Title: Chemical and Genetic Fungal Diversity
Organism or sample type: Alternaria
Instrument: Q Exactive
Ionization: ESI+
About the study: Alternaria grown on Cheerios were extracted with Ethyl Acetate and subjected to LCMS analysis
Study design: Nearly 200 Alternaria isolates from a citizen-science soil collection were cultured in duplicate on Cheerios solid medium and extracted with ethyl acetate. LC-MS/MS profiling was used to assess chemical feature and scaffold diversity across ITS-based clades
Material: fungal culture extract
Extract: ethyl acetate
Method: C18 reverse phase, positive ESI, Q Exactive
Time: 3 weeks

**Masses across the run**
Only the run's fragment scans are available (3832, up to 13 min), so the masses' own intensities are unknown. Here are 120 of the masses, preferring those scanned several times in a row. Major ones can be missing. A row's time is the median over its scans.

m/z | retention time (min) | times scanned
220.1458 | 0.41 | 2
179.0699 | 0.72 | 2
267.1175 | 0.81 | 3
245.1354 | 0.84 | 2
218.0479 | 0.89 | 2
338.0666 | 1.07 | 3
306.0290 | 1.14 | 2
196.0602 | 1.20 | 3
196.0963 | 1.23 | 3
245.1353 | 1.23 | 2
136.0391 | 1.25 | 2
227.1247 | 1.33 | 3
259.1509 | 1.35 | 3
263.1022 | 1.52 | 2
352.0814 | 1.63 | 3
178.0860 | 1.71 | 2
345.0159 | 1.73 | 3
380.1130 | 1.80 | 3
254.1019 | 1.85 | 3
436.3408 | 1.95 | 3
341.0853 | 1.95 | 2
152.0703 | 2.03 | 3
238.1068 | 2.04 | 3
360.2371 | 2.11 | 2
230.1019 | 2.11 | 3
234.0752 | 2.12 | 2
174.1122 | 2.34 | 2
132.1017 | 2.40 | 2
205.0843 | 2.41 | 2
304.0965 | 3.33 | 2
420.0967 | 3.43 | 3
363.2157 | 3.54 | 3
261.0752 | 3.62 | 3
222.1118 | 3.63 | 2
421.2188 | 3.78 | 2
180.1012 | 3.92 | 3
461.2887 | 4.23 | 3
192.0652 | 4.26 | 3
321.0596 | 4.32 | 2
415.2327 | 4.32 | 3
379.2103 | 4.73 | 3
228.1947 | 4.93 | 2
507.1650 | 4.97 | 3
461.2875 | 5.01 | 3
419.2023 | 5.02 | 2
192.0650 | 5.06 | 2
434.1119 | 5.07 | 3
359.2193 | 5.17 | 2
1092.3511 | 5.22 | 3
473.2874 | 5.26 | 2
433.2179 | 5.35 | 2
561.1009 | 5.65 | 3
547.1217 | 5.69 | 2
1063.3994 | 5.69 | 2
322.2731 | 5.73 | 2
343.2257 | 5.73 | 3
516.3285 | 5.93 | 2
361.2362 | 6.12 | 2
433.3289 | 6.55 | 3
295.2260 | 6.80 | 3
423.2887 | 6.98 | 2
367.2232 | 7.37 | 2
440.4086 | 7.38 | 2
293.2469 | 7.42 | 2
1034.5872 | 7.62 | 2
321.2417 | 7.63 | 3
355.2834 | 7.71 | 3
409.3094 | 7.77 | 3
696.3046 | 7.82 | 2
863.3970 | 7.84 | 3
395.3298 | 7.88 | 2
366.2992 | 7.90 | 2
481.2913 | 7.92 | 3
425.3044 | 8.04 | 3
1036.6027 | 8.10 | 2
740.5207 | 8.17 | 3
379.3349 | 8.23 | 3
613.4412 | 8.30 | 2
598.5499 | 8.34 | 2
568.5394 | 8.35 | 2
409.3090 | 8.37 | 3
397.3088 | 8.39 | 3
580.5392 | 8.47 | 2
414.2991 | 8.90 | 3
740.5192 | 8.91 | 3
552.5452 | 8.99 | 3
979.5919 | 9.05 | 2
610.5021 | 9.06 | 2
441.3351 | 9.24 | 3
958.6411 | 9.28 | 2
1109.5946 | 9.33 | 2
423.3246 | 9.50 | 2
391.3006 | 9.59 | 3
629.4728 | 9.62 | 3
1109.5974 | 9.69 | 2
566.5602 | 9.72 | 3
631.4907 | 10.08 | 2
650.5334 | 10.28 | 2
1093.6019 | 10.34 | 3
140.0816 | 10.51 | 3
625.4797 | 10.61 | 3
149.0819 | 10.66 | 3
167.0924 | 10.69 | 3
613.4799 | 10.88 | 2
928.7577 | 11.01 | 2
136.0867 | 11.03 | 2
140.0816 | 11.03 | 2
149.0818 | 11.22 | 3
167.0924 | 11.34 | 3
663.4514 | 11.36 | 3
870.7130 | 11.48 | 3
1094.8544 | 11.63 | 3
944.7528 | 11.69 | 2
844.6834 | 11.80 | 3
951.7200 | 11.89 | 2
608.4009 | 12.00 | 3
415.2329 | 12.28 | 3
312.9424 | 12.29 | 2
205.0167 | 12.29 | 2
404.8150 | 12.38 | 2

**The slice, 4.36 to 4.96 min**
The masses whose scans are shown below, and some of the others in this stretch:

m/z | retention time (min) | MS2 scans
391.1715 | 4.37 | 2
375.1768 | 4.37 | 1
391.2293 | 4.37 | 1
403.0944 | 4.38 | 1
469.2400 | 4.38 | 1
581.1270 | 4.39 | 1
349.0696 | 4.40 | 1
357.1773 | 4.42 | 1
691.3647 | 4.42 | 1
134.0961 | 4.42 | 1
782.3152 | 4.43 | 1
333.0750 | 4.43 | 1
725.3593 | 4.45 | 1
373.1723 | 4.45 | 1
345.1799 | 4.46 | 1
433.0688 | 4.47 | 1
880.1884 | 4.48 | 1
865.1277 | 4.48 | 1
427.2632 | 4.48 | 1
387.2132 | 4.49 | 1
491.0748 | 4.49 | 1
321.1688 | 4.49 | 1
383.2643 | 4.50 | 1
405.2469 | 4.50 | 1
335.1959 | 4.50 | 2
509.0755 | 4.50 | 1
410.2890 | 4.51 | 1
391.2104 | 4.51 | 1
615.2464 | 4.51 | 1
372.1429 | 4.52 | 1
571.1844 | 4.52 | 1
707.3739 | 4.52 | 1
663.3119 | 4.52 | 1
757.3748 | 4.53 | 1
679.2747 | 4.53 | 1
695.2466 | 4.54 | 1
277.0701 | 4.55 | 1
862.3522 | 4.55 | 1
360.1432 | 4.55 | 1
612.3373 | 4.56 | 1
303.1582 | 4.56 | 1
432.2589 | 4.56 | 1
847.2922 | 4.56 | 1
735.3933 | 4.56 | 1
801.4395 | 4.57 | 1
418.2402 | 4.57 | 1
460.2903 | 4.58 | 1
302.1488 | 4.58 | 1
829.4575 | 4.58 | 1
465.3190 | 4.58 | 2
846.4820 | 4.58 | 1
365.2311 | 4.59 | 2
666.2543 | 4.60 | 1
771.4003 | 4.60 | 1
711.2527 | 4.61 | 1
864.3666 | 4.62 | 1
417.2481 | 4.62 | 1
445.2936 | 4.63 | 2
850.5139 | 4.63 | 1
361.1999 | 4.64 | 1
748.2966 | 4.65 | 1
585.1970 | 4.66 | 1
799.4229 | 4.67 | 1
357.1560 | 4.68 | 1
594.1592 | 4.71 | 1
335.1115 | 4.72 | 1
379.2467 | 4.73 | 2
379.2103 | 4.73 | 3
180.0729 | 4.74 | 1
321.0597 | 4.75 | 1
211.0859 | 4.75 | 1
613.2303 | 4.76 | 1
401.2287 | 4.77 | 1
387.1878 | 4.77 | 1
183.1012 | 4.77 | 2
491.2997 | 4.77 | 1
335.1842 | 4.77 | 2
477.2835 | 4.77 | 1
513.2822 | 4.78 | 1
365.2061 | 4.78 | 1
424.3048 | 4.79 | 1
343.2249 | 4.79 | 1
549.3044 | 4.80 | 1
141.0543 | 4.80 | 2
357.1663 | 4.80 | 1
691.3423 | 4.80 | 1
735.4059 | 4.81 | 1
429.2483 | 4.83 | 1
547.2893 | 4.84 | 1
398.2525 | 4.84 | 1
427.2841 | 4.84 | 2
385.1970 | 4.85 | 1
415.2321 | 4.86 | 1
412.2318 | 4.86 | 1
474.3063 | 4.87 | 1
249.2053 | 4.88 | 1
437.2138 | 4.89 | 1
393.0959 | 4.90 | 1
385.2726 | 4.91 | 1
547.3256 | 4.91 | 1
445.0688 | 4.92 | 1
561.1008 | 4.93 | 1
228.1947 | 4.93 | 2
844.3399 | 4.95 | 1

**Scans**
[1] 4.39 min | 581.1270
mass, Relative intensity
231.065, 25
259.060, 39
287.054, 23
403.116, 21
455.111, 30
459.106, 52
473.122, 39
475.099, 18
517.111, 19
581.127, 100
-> Likely formula C29H24O13 ([M+H]+, ion C29H25O13+).
Peaks:
231.065 C13H11O4+
259.060 C14H11O5+
287.054 C15H11O6+
403.116 C24H19O6+
455.111 C27H19O7+
459.106 C26H19O8+
473.122 C27H21O8+
517.111 C28H21O10+
581.127 C29H25O13+ (precursor)

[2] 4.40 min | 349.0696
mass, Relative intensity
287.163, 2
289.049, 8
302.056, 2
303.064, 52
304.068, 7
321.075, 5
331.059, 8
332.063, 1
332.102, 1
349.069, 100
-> Likely formula C20H12O6 ([M+H]+, ion C20H13O6+).
Possible structures for C20H12O6 [M+H]+ (probability):
O=c1ccc2c3c4c(c(O)cc3c3ccc(O)c1c3-2)C(O)C1OC1C=4O 18%
Daldinone B, O=C1C(O)c2c(O)cc3c(c2C2OC12)-c1ccc(O)c2c(O)ccc-3c12 4%
Altertoxin III, O=C1c2c(O)ccc3c2C(c2ccc(O)c4c2C3C2OC2C4=O)C2OC12 4%
O=C1c2c(O)ccc3c2C(C2OC12)C1c2c-3ccc(O)c2C(=O)C2OC21 (in silico) 4%
other 70%
Peaks:
303.064 C19H11O4+
321.075 C19H13O5+
331.059 C20H11O5+
349.069 C20H13O6+ (precursor)

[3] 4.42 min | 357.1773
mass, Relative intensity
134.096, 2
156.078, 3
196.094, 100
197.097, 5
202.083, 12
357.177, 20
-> Likely formula C18H26N2O4 ([M+Na]+, ion C18H26N2NaO4+). Likely class: Carboxylic acids and derivatives.
Possible structures for C18H26N2O4 [M+Na]+ (probability):
Simplicilliumtide H, CCC(C)C(NC(C)=O)C(=O)N(C)C(Cc1ccccc1)C(=O)O 28%
CC(=O)NC(CC(C)C)C(=O)N(C)C(Cc1ccccc1)C(=O)O (in silico) 10%
CC(NC(=O)C(C)(C)C)C(=O)N(C)C(Cc1ccccc1)C(=O)O 6%
other 56%
Peaks:
196.094 C8H15NNaO3+
202.083 C10H13NNaO2+
357.177 C18H26N2NaO4+ (precursor)

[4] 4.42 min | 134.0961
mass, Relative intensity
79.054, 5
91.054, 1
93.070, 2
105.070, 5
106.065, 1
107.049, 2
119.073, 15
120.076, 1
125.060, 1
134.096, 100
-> Ion formula C9H12N+; adduct and structure open. May be an in-source fragment.
Peaks:
79.054 C6H7+
91.054 C7H7+
93.070 C7H9+
105.070 C8H9+
106.065 C7H8N+
119.073 C8H9N+•
134.096 C9H12N+ (precursor)

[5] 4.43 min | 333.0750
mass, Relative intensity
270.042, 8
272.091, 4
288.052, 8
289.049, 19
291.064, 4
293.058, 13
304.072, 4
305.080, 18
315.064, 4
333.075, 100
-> Ion formula C20H13O5+; adduct and structure open.
Possible structures for C20H12O5 [M+H]+ (probability):
O=C1CCC(O)=c2c1c(O)cc1c3ccc(O)c4c3-c(ccc4=O)c21 22%
1,4,9-trihydroxy-1,2-dihydroperylene-3,10-dione, O=c1ccc2c3c(c4ccc(O)c5c(=O)ccc2c45)C(O)CC(O)=c13 20%
Halenaquinone, CC12CCC(=O)c3coc(c31)C(=O)c1cc3c(cc12)C(=O)C=CC3=O 7%
other 51%
Peaks:
291.064 C18H11O4+
304.072 C19H12O4+•
305.080 C19H13O4+
315.064 C20H11O4+
333.075 C20H13O5+ (precursor)

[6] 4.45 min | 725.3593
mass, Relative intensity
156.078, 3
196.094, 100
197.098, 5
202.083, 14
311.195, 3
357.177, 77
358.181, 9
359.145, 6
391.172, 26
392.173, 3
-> Ion formula probably C33H57O17+. This ion alone may not settle the call.

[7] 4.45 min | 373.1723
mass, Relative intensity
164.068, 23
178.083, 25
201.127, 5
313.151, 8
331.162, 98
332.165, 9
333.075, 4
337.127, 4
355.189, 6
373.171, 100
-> Ion formula probably C18H26N2NaO5+.
Possible structures for C18H26N2O5 [M+Na]+ (probability):
COC(=O)C(Cc1ccc(O)cc1)NC(=O)C(CC(C)C)NC(C)=O 6%
COc1ccc(N(CCC(=O)NCC2CCCO2)C(C)=O)c(OC)c1 5%
COc1ccc(N(CCNC(=O)C2CCOCC2)C(C)=O)c(OC)c1 4%
other 85%
Peaks:
164.068 C7H11NNaO2+
178.083 C8H13NNaO2+
201.127 C14H17O+
313.151 C16H22N2NaO3+
331.162 C16H24N2NaO4+
373.171 C18H26N2NaO5+ (precursor)

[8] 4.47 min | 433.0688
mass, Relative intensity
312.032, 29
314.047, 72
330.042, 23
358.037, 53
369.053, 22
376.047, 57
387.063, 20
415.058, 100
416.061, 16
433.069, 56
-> Probably not a sample metabolite as such: iron adduct ion, FeC18H21N2O7+.

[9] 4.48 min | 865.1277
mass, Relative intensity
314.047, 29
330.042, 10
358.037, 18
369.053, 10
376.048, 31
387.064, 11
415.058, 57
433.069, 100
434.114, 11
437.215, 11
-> Ion formula probably C38H33N4O16S2+.

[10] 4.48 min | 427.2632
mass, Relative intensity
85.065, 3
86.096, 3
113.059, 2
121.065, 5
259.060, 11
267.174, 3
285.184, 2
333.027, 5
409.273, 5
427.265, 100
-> Small ions: 121.065 C8H9O+, 113.059 C6H9O2+, 86.096 C5H12N+, 85.065 C5H9O+. No formula scored well. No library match.

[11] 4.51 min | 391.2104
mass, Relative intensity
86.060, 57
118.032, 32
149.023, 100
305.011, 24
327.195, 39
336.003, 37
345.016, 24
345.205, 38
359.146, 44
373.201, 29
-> Likely formula C22H30O6 ([M+H]+, ion C22H31O6+).
Possible structures for C22H30O6 [M+H]+ (probability):
Longikaurin C, C=C1C(=O)C23CC1CCC2C12CCCC(C)(COC(C)=O)C1C(O)C3(O)OC2 10%
other 90%
Peaks:
149.023 C8H5O3+
327.195 C21H27O3+
345.205 C21H29O4+
373.201 C22H29O5+

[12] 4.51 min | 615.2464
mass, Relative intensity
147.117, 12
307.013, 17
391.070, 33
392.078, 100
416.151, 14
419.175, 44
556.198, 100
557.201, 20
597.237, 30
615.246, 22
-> Precursor loses H2O to 597.237. Ranked ion formulas (unconfirmed): C38H35N2O6+ 0.51; C30H39N4O8S+ 0.25. The first would be C38H34N2O6 as [M+H]+. Assuming C38H35N2O6+: fragment formulas: 597.237 C38H33N2O5+, 419.175 C28H23N2O2+, 147.117 C11H15+. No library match.

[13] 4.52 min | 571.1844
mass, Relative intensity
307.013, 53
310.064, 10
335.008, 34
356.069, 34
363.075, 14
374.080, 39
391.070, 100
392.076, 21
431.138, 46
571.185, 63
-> Ranked ion formulas (unconfirmed): C27H31N4O8S+ 0.17. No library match.

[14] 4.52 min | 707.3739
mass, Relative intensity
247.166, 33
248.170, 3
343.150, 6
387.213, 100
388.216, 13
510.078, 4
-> Ranked ion formulas (unconfirmed): C39H56NaO10+ 0.41. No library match.

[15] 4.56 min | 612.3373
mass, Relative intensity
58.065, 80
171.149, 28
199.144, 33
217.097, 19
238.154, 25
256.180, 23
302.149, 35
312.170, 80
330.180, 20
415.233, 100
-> Small ions: 171.149 C9H19N2O+, 58.065 C3H8N+. Ranked ion formulas (unconfirmed): C32H46N5O7+ 0.24. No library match.

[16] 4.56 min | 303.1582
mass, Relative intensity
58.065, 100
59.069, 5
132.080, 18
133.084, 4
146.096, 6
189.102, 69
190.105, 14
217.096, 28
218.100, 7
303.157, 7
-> Ion formula C18H23O4+; adduct and structure open. A better scan would help confirm this. Some main peaks are unassigned, so the spectrum may be mixed.

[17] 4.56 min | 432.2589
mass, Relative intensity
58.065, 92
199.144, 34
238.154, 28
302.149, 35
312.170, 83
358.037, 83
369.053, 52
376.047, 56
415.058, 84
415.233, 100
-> Tentatively Tentoxin, CC(C)CC1NC(=O)C(C)N(C)C(=O)CNC(=O)C(=Cc2ccccc2)N(C)C1=O or a related isomer (C22H30N4O4, [M+NH4]+). Likely class: Carboxylic acids and derivatives.
Peaks:
58.065 C3H8N+
199.144 C10H19N2O2+
238.154 C12H20N3O2+
302.149 C16H20N3O3+
312.170 C18H22N3O2+
415.233 C22H31N4O4+

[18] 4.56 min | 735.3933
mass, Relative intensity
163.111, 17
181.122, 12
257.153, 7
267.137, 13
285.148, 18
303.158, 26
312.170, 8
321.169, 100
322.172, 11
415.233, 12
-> Small ions: 163.111 C11H15O+. No formula scored well. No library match.

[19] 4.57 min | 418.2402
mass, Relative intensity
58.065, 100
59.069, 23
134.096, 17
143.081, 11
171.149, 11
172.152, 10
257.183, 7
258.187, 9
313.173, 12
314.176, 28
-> Small ions: 171.149 C9H19N2O+, 143.081 C6H11N2O2+, 134.096 C9H12N+, 58.065 C3H8N+. No formula scored well. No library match.

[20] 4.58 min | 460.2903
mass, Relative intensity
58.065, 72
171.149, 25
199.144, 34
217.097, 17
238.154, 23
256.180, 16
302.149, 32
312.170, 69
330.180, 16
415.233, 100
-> Precursor loses C2H7N to 415.233. Small ions: 171.149 C9H19N2O+, 58.065 C3H8N+. Ranked ion formulas (unconfirmed): C24H38N5O4+ 0.19. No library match.

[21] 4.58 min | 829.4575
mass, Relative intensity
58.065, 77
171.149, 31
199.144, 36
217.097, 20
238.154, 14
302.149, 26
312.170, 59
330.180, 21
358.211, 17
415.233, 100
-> Elutes with scan 17, and the two masses fit one molecule, C22H30N4O4, as [M+NH4]+ there and [2M+H]+ here. So this ion is probably C44H61N8O8+.
Peaks:
58.065 C3H8N+
171.149 C9H19N2O+
199.144 C10H19N2O2+
217.097 C12H13N2O2+
238.154 C12H20N3O2+
302.149 C16H20N3O3+
312.170 C18H22N3O2+
330.180 C18H24N3O3+
358.211 C20H28N3O3+

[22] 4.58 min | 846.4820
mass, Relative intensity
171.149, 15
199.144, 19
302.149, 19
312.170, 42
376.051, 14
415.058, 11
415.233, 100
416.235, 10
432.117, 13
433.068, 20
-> Comes out with scan 17, and together they fit one molecule, C22H30N4O4, as [M+NH4]+ there and [2M+NH4]+ here. [2M+NH4]+ of C22H30N4O4; probably Tentoxin, CC(C)CC1NC(=O)C(C)N(C)C(=O)CNC(=O)C(=Cc2ccccc2)N(C)C1=O or a near isomer. This ion alone may not settle the call.
Peaks:
171.149 C9H19N2O+
199.144 C10H19N2O2+
302.149 C16H20N3O3+
312.170 C18H22N3O2+
376.051 C14H10N5O8+

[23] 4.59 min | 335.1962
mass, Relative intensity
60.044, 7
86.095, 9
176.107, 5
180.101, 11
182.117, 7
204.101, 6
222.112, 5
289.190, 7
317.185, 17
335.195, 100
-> Likely formula C18H26N2O4 ([M+H]+, ion C18H27N2O4+). Likely class: Carboxylic acids and derivatives. A better scan would help confirm this.
Possible structures for C18H26N2O4 [M+H]+ (probability):
Simplicilliumtide H, CCC(C)C(NC(C)=O)C(=O)N(C)C(Cc1ccccc1)C(=O)O 22%
CC(=O)NC(CC(C)C)C(=O)N(C)C(Cc1ccccc1)C(=O)O (in silico) 6%
other 72%
Peaks:
60.044 C2H6NO+
86.095 C5H12N+
176.107 C11H14NO+
180.101 C10H14NO2+
182.117 C10H16NO2+
204.101 C12H14NO2+
222.112 C12H16NO3+
289.190 C17H25N2O2+
317.185 C18H25N2O3+
335.195 C18H27N2O4+ (precursor)

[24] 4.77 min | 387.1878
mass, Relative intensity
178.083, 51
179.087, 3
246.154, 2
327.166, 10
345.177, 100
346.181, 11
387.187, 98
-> Precursor loses C2H2O to 345.177, C2H4O2 to 327.166. No formula scored well. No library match.

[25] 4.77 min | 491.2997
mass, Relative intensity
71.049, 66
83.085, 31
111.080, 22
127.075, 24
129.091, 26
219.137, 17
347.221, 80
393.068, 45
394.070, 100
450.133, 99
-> Ion formula probably C28H43O7+. A better scan would help confirm this. Some main peaks are unassigned, so the spectrum may be mixed.

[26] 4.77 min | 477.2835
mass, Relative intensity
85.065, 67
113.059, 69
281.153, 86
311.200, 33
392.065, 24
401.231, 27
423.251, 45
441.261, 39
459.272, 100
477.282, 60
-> Likely formula C27H40O7 ([M+H]+, ion C27H41O7+).
Peaks:
85.065 C5H9O+
113.059 C6H9O2+
311.200 C21H27O2+
401.231 C24H33O5+
423.251 C27H35O4+
459.272 C27H39O6+
477.282 C27H41O7+ (precursor)

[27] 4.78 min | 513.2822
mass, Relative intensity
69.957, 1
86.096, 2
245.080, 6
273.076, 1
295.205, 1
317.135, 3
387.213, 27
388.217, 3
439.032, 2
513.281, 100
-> Likely formula C28H42O7 ([M+Na]+, ion C28H42NaO7+).
Peaks:
245.080 C14H13O4+
273.076 C15H13O5+
295.205 C21H27O+
317.135 C16H22NaO5+
387.213 C21H32NaO5+
513.281 C28H42NaO7+ (precursor)

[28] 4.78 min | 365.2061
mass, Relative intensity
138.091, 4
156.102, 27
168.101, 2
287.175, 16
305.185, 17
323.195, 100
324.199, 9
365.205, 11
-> Ion formula probably C19H29N2O5+.
Peaks:
156.102 C8H14NO2+
287.175 C17H23N2O2+
305.185 C17H25N2O3+
323.195 C17H27N2O4+
365.205 C19H29N2O5+ (precursor)

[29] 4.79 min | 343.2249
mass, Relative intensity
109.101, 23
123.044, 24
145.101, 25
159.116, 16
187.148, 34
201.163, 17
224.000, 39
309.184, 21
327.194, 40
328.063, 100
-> Ion formula probably C22H31O3+. A better scan would help confirm this.
Peaks:
109.101 C8H13+
123.044 C7H7O2+
145.101 C11H13+
159.116 C12H15+
187.148 C14H19+
201.163 C15H21+
309.184 C21H25O2+
327.194 C21H27O3+

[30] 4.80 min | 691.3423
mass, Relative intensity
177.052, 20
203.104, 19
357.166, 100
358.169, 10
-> Ranked ion formulas (unconfirmed): C38H52NaO10+ 0.28. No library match.

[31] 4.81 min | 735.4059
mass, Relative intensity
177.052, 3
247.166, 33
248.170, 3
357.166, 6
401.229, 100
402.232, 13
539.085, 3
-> Likely formula C41H60O10 ([M+Na]+, ion C41H60NaO10+). This ion alone may not settle the call.
Peaks:
247.166 C14H24NaO2+
357.166 C19H26NaO5+
401.229 C22H34NaO5+

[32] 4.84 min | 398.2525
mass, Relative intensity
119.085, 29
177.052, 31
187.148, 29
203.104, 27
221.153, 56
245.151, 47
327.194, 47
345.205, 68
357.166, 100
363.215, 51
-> Likely formula C21H32O6 ([M+NH4]+, ion C21H36NO6+).
Peaks:
119.085 C9H11+
187.148 C14H19+
221.153 C14H21O2+
327.194 C21H27O3+
345.205 C21H29O4+
363.215 C21H31O5+

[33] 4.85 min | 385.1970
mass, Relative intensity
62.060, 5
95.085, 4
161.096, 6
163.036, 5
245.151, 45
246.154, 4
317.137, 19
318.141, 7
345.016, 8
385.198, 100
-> Likely formula C21H30O5 ([M+Na]+, ion C21H30NaO5+).
Peaks:
95.085 C7H11+
161.096 C11H13O+
163.036 C7H8NaO3+
245.151 C14H22NaO2+
385.198 C21H30NaO5+ (precursor)

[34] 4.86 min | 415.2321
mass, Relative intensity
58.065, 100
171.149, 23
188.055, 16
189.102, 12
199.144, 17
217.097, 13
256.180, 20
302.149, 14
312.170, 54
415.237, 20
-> Formula C22H30N4O4, ion [M+H]+. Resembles Tentoxin (CC(C)CC1NC(=O)C(C)N(C)C(=O)CNC(=O)C(=Cc2ccccc2)N(C)C1=O) but not peak for peak; possibly an isomer. Belongs to Organic acids and derivatives > Carboxylic acids and derivatives.
Peaks:
58.065 C3H8N+
171.149 C9H19N2O+
189.102 C11H13N2O+
199.144 C10H19N2O2+
217.097 C12H13N2O2+
256.180 C16H22N3+
302.149 C16H20N3O3+
312.170 C18H22N3O2+
415.237 C22H31N4O4+ (precursor)

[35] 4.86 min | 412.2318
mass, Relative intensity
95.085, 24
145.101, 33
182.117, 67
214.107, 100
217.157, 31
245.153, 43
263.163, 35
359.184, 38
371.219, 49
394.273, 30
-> Ion formula probably C21H34NO7+.
Peaks:
95.085 C7H11+
145.101 C11H13+
182.117 C10H16NO2+
214.107 C10H16NO4+
217.157 C15H21O+
245.153 C16H21O2+
263.163 C16H23O3+
359.184 C21H27O5+

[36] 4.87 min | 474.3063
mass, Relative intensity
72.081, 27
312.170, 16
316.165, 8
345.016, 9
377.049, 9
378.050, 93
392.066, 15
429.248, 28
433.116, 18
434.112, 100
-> Precursor loses C2H7N to 429.248. Small ions: 72.081 C4H10N+. No formula scored well. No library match.

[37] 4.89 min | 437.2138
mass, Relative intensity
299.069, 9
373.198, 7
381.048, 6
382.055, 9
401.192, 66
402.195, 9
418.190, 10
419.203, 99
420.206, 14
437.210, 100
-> Elutes with scan 34, and together they fit one molecule, C22H30N4O4, as [M+H]+ there and [M+Na]+ here. From this scan alone: Precursor loses H2O to 419.203, 2 H2O to 401.192. Ranked ion formulas (unconfirmed): C21H34NaO8+ 0.75. The first would be C21H34O8 as [M+Na]+. Assuming C21H34NaO8+: fragment formulas: 419.203 C21H32NaO7+, 373.198 C20H30NaO5+. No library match.

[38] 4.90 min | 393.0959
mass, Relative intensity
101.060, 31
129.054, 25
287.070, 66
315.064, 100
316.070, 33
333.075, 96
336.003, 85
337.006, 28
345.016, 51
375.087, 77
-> Likely formula C22H16O7 ([M+H]+, ion C22H17O7+).

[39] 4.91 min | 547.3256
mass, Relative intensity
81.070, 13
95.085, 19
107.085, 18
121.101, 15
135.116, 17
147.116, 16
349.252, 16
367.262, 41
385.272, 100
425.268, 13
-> Likely formula C31H46O8 ([M+H]+, ion C31H47O8+).
Peaks:
81.070 C6H9+
95.085 C7H11+
107.085 C8H11+
121.101 C9H13+
135.116 C10H15+
147.116 C11H15+
349.252 C25H33O+
367.262 C25H35O2+
385.272 C25H37O3+
425.268 C27H37O4+

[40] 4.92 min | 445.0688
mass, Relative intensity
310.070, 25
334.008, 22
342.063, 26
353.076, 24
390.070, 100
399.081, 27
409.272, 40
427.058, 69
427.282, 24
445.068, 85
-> Ion formula probably C20H17N2O8S+. A better scan would help confirm this.
Peaks:
310.070 C17H12NO5+
353.076 C18H13N2O6+
399.081 C19H15N2O8+
427.058 C20H15N2O7S+
445.068 C20H17N2O8S+ (precursor)

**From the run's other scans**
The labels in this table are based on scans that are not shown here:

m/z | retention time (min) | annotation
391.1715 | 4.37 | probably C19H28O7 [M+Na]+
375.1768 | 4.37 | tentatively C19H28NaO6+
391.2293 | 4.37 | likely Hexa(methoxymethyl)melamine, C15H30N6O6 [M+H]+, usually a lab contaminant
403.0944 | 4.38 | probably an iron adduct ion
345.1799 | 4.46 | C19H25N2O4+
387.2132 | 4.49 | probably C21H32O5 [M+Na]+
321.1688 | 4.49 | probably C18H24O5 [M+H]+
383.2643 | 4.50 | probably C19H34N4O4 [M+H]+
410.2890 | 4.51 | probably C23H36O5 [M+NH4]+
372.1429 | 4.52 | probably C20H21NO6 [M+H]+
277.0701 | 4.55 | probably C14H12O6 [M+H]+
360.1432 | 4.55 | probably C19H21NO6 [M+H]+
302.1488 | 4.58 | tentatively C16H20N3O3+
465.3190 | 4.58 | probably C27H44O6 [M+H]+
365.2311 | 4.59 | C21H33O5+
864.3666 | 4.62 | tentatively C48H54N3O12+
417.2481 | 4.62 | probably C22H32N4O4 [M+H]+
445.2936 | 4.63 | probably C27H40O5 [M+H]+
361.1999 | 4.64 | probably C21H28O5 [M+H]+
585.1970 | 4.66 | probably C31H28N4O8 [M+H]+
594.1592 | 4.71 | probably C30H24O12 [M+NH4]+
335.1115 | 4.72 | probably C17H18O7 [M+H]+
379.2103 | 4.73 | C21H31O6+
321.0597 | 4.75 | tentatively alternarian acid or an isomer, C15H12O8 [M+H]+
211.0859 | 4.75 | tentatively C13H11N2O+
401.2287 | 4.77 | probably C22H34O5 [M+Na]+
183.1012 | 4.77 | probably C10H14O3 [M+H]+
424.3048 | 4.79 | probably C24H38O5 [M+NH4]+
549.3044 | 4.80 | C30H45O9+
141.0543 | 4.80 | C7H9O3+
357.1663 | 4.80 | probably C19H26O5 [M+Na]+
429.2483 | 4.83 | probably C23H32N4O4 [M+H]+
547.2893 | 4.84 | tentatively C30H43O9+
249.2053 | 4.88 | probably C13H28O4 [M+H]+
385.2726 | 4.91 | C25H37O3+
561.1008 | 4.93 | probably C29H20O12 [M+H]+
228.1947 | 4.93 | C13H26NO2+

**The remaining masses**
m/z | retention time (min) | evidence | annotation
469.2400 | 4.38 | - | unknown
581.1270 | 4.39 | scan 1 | probably C29H24O13 [M+H]+
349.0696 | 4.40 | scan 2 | probably C20H12O6 [M+H]+
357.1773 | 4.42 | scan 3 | probably C18H26N2O4 [M+Na]+
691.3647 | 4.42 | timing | probably [2M+Na]+ of the molecule that gives 357.1773 (C18H26N2O4)
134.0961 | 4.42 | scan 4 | C9H12N+
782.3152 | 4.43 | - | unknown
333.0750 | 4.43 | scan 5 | C20H13O5+
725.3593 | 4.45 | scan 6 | tentatively C33H57O17+
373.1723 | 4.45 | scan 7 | tentatively C18H26N2NaO5+
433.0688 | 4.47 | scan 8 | probably an iron adduct ion
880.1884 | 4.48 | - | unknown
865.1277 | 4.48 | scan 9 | tentatively C38H33N4O16S2+
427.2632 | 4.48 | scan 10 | unknown
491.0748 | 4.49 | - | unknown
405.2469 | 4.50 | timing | probably [M+Na]+ of the molecule that gives 383.2643 (C19H34N4O4)
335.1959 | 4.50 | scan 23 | probably C18H26N2O4 [M+H]+
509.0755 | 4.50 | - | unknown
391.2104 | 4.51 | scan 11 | probably C22H30O6 [M+H]+
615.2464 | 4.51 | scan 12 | unknown
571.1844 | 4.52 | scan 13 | unknown
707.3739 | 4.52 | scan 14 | unknown
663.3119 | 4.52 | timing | probably [2M+Na]+ of the molecule that gives 321.1688 (C18H24O5)
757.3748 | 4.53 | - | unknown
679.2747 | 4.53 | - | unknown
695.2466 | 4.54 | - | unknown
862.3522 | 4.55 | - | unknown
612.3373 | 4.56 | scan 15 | unknown
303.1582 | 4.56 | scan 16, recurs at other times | probably C18H23O4+ (the spectrum may be mixed) (perhaps background, or a peak's tail)
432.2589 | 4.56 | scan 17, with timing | probably [M+NH4]+ of the molecule that gives 846.4820 (likely Tentoxin or an isomer)
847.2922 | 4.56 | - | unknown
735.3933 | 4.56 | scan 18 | unknown
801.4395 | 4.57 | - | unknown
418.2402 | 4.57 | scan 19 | unknown
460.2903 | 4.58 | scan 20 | unknown
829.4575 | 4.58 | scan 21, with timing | probably [2M+H]+ of the molecule that gives 846.4820 (likely Tentoxin or an isomer)
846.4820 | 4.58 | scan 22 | likely Tentoxin or an isomer, C22H30N4O4 [2M+NH4]+
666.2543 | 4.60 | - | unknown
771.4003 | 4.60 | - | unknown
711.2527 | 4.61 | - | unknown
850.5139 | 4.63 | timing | probably [2M+NH4]+ of the molecule that gives 417.2481 (C22H32N4O4)
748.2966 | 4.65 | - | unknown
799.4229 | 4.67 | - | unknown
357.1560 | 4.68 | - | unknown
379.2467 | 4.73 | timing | probably [M+H]+ of the molecule that gives 401.2287 (C22H34O5)
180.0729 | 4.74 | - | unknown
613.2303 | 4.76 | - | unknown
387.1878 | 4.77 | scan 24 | unknown
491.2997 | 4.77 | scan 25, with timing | probably [M+H]+ of the molecule that gives 513.2822 (C28H42O7)
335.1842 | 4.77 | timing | probably [M+H]+ of the molecule that gives 357.1663 (C19H26O5)
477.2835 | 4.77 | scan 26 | probably C27H40O7 [M+H]+
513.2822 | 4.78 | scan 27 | probably C28H42O7 [M+Na]+
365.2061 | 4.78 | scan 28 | tentatively C19H29N2O5+
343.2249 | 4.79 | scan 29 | tentatively C22H31O3+
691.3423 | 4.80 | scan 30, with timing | probably [2M+Na]+ of the molecule that gives 357.1663 (C19H26O5)
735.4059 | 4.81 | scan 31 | probably C41H60O10 [M+Na]+
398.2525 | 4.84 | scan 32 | probably C21H32O6 [M+NH4]+
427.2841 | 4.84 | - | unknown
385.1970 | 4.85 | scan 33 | probably C21H30O5 [M+Na]+
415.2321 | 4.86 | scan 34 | tentatively Tentoxin or an isomer, C22H30N4O4 [M+H]+
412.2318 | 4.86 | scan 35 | tentatively C21H34NO7+
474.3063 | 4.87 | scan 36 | unknown
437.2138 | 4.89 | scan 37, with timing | probably [M+Na]+ of the molecule that gives 415.2321 (tentatively Tentoxin or an isomer)
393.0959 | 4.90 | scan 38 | probably C22H16O7 [M+H]+
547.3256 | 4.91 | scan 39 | probably C31H46O8 [M+H]+
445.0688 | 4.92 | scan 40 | tentatively C20H17N2O8S+
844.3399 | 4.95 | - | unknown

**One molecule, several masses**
- At 4.42 min, 2 masses probably come from one molecule, C18H26N2O4: 357.1773 [M+Na]+ and 691.3647 [2M+Na]+.
- At 4.49 min, 2 masses probably come from one molecule, C18H24O5: 321.1688 [M+H]+ and 663.3119 [2M+Na]+.
- At 4.50 min, 2 masses probably come from one molecule, C19H34N4O4: 383.2643 [M+H]+ and 405.2469 [M+Na]+.
- At 4.58 min, 3 masses probably come from one molecule, likely Tentoxin or an isomer (C22H30N4O4): 846.4820 [2M+NH4]+, 432.2589 [M+NH4]+ and 829.4575 [2M+H]+.
- At 4.62 min, 2 masses probably come from one molecule, C22H32N4O4: 417.2481 [M+H]+ and 850.5139 [2M+NH4]+.
- At 4.77 min, 2 masses probably come from one molecule, C22H34O5: 401.2287 [M+Na]+ and 379.2467 [M+H]+.
- At 4.78 min, 2 masses probably come from one molecule, C28H42O7: 513.2822 [M+Na]+ and 491.2997 [M+H]+.
- At 4.80 min, 3 masses probably come from one molecule, C19H26O5: 357.1663 [M+Na]+, 335.1842 [M+H]+ and 691.3423 [2M+Na]+.
- At 4.86 min, 2 masses probably come from one molecule, tentatively Tentoxin or an isomer (C22H30N4O4): 415.2321 [M+H]+ and 437.2138 [M+Na]+.